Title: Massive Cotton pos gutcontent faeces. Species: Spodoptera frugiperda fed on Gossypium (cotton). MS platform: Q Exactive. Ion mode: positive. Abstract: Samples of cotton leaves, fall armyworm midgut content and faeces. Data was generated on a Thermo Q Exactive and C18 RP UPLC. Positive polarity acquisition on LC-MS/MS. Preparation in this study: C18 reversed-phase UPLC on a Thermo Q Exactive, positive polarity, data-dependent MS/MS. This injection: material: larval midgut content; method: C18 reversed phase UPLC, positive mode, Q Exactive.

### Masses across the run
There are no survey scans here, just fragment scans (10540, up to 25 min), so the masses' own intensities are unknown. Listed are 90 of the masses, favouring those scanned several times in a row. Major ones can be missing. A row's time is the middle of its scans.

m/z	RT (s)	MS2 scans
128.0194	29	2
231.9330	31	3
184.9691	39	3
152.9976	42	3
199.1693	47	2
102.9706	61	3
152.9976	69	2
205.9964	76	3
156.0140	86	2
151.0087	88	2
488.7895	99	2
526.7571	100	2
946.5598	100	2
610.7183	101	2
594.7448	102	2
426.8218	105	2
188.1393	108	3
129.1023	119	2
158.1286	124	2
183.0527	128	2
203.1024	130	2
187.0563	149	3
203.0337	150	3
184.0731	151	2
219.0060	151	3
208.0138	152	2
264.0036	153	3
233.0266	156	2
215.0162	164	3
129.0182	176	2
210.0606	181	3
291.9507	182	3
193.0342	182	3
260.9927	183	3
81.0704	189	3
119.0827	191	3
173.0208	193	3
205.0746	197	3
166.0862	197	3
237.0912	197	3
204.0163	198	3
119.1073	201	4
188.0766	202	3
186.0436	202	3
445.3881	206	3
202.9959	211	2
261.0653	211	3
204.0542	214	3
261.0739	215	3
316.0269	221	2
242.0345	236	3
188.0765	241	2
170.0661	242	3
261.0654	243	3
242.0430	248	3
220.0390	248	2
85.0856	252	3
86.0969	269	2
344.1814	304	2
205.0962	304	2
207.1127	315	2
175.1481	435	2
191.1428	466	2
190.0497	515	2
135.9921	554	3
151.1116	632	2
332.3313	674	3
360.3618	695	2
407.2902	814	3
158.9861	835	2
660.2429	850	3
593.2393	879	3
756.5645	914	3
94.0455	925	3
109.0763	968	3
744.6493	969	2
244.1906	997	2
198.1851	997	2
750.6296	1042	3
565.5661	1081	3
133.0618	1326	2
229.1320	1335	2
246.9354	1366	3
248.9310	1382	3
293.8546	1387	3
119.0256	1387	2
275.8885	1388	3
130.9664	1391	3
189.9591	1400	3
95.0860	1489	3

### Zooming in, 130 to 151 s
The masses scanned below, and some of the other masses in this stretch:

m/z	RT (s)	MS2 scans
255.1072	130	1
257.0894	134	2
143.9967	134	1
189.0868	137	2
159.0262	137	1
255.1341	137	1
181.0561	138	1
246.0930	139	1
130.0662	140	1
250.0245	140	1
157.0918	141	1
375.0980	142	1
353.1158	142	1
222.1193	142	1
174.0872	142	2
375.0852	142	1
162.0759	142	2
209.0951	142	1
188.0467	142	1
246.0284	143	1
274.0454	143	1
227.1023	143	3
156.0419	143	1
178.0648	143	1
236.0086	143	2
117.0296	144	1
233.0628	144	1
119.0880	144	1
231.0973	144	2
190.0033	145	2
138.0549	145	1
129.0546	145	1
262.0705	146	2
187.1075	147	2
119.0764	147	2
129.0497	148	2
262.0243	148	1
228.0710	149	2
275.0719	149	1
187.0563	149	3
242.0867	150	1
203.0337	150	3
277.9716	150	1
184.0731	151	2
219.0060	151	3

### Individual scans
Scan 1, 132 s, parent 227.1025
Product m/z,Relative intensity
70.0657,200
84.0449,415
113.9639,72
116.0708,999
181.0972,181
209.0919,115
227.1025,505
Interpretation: C10H14N2O4, seen as [M+H]+. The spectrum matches PyroGlu-Pro, N1(C(=O)C2CCC(=O)N2)CCCC1C(=O)O (MSI level 2). Compound class: Organic acids and derivatives > Carboxylic acids and derivatives.
Peaks: 227.1025 C10H15N2O4+ (precursor); 209.0919 C10H13N2O3+; 181.0972 C9H13N2O2+; 116.0708 C5H10NO2+; 84.0449 C4H6NO+ from *C1CCC(=O)N1; 70.0657 C4H8N+ pyrrolinium (proline/pyrrolidine immonium)

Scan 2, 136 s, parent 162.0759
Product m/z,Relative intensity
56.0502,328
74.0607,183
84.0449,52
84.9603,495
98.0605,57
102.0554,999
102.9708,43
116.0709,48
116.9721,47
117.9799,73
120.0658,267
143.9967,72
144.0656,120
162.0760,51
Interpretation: C6H12NO4+; most likely C6H11NO4 as [M+H]+. No structure assigned. Estimated probability 0.99. Class: Carboxylic acids and derivatives.
Structure candidates for C6H11NO4 [M+H]+, most likely first: N-acetyl-threonine, CC(=O)NC(C(=O)O)C(C)O (0.15); O-acetyl-threonine, CC(=O)OC(C)C(N)C(=O)O (0.05); none of these (0.80)
Peaks: 162.0760 C6H12NO4+ (precursor); 144.0656 C6H10NO3+; 120.0658 C4H10NO3+; 116.0709 C5H10NO2+; 102.0554 C4H8NO2+; 98.0605 C5H8NO+; 84.0449 C4H6NO+; 74.0607 C3H8NO+; 56.0502 C3H6N+

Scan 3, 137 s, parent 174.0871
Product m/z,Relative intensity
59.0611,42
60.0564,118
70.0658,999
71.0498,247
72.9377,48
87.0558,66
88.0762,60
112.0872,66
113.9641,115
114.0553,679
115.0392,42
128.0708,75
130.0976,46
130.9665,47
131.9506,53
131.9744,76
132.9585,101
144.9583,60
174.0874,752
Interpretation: C6H12N3O3+; most likely C6H11N3O3 as [M+H]+. No structure assigned. Estimated probability 0.83.
Structure candidates for C6H11N3O3 [M+H]+, most likely first: 2-oxoarginine, N=C(N)NCCCC(=O)C(=O)O (0.11); none of these (0.89)
Peaks: 174.0874 C6H12N3O3+ (precursor); 130.0976 C5H12N3O+; 115.0392 C5H7O3+; 114.0553 C5H8NO2+; 112.0872 C5H10N3+; 88.0762 C4H10NO+; 87.0558 C3H7N2O+; 71.0498 C4H7O+; 70.0658 C4H8N+; 59.0611 C2H7N2+

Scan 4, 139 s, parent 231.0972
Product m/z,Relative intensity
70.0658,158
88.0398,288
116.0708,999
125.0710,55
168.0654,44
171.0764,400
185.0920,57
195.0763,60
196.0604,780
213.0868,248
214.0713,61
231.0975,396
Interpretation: [M+H]+ of C9H14N2O5; a weak lead is Aspartyl-proline, NC(CC(=O)O)C(=O)N1CCCC1C(=O)O or something close to it. Estimated probability 0.51. Class: Carboxylic acids and derivatives.
Structure candidates for C9H14N2O5 [M+H]+, most likely first: Aspartyl-proline, NC(CC(=O)O)C(=O)N1CCCC1C(=O)O (0.41); none of these (0.59)
Peaks: 231.0975 C9H15N2O5+ (precursor); 214.0713 C9H12NO5+; 213.0868 C9H13N2O4+; 196.0604 C9H10NO4+; 195.0763 C9H11N2O3+; 185.0920 C8H13N2O3+; 171.0764 C7H11N2O3+; 168.0654 C8H10NO3+; 125.0710 C6H9N2O+; 116.0708 C5H10NO2+; 88.0398 C3H6NO2+; 70.0658 C4H8N+

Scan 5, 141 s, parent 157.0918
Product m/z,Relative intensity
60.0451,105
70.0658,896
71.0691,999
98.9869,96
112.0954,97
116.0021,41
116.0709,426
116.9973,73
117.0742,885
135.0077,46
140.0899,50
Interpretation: Formula: undetermined. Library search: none.

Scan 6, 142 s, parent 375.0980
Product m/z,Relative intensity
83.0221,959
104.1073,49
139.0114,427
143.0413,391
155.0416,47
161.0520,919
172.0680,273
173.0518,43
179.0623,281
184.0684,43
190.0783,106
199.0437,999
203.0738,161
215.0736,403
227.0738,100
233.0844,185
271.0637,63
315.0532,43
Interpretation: The ion is C8H16N8NaO8+. Another ion of the same compound would help confirm this. Estimated probability 0.96.
Peaks: 139.0114 C3H4N2NaO3+

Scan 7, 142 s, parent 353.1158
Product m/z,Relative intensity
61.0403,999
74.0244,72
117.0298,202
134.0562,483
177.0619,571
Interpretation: The ion is C8H17N8O8+. Estimated probability 0.98. Class: Carboxylic acids and derivatives.
Peaks: 177.0619 C4H9N4O4+; 134.0562 C3H8N3O3+; 117.0298 C3H5N2O3+; 74.0244 C2H4NO2+

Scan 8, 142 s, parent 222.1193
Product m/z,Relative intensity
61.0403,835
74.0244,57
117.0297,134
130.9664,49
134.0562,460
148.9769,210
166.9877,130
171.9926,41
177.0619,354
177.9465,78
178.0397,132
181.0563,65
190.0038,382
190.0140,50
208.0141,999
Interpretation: Mass differences fit C2H7N to 177.0619. Formula: undetermined. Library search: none.

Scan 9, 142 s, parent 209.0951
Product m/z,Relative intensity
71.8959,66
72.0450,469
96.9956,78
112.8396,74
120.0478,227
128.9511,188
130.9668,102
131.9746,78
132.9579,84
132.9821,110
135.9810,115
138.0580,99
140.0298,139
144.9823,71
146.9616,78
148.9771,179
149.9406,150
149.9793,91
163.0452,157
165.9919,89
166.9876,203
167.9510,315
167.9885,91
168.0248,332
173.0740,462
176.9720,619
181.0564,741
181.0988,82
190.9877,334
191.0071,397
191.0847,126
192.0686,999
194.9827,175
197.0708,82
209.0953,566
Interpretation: Mass differences fit NH3 to 192.0686, H2O to 191.0847, 2 H2O to 173.0740. By mass alone: 72.0450 C3H6NO+. Formula: undetermined. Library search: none.

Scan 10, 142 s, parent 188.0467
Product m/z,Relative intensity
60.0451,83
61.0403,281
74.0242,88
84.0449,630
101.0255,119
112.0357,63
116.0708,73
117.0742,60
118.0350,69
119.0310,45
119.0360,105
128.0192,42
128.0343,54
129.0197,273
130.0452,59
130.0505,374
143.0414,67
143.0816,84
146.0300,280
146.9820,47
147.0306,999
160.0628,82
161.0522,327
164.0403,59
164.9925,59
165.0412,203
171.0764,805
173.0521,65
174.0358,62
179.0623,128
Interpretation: By mass alone: 119.0360 C5H3N4+, 84.0449 C4H6NO+, 74.0242 C2H4NO2+, 60.0451 C2H6NO+. Commonly read as 84.0449 (glutamate or glutamine fragment), though other structures fit. Formula: undetermined. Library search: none.

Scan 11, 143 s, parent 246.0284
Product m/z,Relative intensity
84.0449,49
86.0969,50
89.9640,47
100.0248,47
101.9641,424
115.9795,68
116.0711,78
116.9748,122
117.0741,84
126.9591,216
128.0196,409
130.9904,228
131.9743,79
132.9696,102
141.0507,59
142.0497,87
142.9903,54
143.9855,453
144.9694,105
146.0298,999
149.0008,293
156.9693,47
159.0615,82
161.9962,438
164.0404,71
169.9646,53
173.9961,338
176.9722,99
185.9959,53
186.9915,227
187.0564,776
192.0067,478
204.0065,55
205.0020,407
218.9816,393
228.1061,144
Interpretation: Formula: undetermined. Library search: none.

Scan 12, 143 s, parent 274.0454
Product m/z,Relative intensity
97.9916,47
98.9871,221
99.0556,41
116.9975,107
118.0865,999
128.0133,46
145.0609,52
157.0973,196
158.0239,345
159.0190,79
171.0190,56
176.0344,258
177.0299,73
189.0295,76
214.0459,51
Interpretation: Formula: undetermined. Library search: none.

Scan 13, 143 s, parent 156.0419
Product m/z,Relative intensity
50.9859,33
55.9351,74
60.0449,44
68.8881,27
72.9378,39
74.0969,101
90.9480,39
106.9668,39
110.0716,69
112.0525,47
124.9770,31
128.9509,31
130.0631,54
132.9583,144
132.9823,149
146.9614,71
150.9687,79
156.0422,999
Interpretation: Mass differences fit CO2 to 112.0525. By mass alone: 60.0449 C2H6NO+. Formula: undetermined. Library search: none.

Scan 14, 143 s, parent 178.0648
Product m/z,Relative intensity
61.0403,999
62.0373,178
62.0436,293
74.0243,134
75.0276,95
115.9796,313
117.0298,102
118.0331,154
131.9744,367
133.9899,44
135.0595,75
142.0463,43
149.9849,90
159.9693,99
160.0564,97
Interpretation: Likely Allantoic acid, NC(=O)NC(NC(N)=O)C(=O)O (C4H8N4O4, [M+H]+). Estimated probability 0.84. Class: Carboxylic acids and derivatives. The selected precursor is its M+1 isotope peak.

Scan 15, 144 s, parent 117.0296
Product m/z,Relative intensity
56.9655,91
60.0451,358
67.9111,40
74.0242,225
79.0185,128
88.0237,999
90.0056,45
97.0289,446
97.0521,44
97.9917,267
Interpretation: The ion is C3H5N2O3+. Possibly formed in the source. Much of the strong signal is not assigned to this ion.

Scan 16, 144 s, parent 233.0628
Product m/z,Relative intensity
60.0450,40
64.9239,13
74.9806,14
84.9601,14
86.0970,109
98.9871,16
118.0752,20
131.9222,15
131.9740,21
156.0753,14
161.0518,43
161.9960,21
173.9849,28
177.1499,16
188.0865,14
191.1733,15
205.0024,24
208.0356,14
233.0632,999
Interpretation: Formula: undetermined. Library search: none.

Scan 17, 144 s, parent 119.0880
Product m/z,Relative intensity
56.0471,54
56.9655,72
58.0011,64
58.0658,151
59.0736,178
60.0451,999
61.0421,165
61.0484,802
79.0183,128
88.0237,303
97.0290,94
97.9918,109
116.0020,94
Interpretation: Possibly a dimer of the ion at 60.0451. Formula: undetermined. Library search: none.

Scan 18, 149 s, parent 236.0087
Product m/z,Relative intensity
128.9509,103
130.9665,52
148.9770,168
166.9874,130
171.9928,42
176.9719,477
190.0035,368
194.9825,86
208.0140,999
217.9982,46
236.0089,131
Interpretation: Reads as inorganic or metal-containing ion. Estimated probability 0.80.

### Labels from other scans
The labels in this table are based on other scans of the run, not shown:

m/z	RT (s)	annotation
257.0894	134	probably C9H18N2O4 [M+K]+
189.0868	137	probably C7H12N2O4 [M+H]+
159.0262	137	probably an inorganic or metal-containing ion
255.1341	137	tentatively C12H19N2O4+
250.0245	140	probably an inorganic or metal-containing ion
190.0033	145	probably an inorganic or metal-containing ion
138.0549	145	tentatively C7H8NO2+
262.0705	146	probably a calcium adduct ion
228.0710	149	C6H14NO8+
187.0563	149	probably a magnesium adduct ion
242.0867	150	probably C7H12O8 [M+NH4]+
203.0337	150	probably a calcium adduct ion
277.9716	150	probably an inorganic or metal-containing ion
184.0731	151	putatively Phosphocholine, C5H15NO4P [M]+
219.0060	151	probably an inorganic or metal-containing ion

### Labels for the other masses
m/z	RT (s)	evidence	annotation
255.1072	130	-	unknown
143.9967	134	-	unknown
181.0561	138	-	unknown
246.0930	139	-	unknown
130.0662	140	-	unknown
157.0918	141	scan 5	unknown
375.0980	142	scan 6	probably C8H16N8NaO8+
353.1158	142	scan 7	C8H17N8O8+
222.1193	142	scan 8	unknown
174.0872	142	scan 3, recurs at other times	probably C6H11N3O3 [M+H]+ (perhaps background, or a peak's tail)
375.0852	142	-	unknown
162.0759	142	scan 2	probably C6H11NO4 [M+H]+
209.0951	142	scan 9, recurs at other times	unknown (perhaps background, or a peak's tail)
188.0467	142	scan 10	unknown
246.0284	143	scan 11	unknown
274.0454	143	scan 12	unknown
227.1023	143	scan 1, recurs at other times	putatively PyroGlu-Pro, C10H14N2O4 [M+H]+ (perhaps background, or a peak's tail)
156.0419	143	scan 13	unknown
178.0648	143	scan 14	perhaps an isotope peak of C4H9N4O4+
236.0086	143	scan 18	probably an inorganic or metal-containing ion
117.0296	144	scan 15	probably C3H5N2O3+ (the spectrum may be mixed)
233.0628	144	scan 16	unknown
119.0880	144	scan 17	unknown
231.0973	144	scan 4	tentatively Aspartyl-proline or an isomer, C9H14N2O5 [M+H]+
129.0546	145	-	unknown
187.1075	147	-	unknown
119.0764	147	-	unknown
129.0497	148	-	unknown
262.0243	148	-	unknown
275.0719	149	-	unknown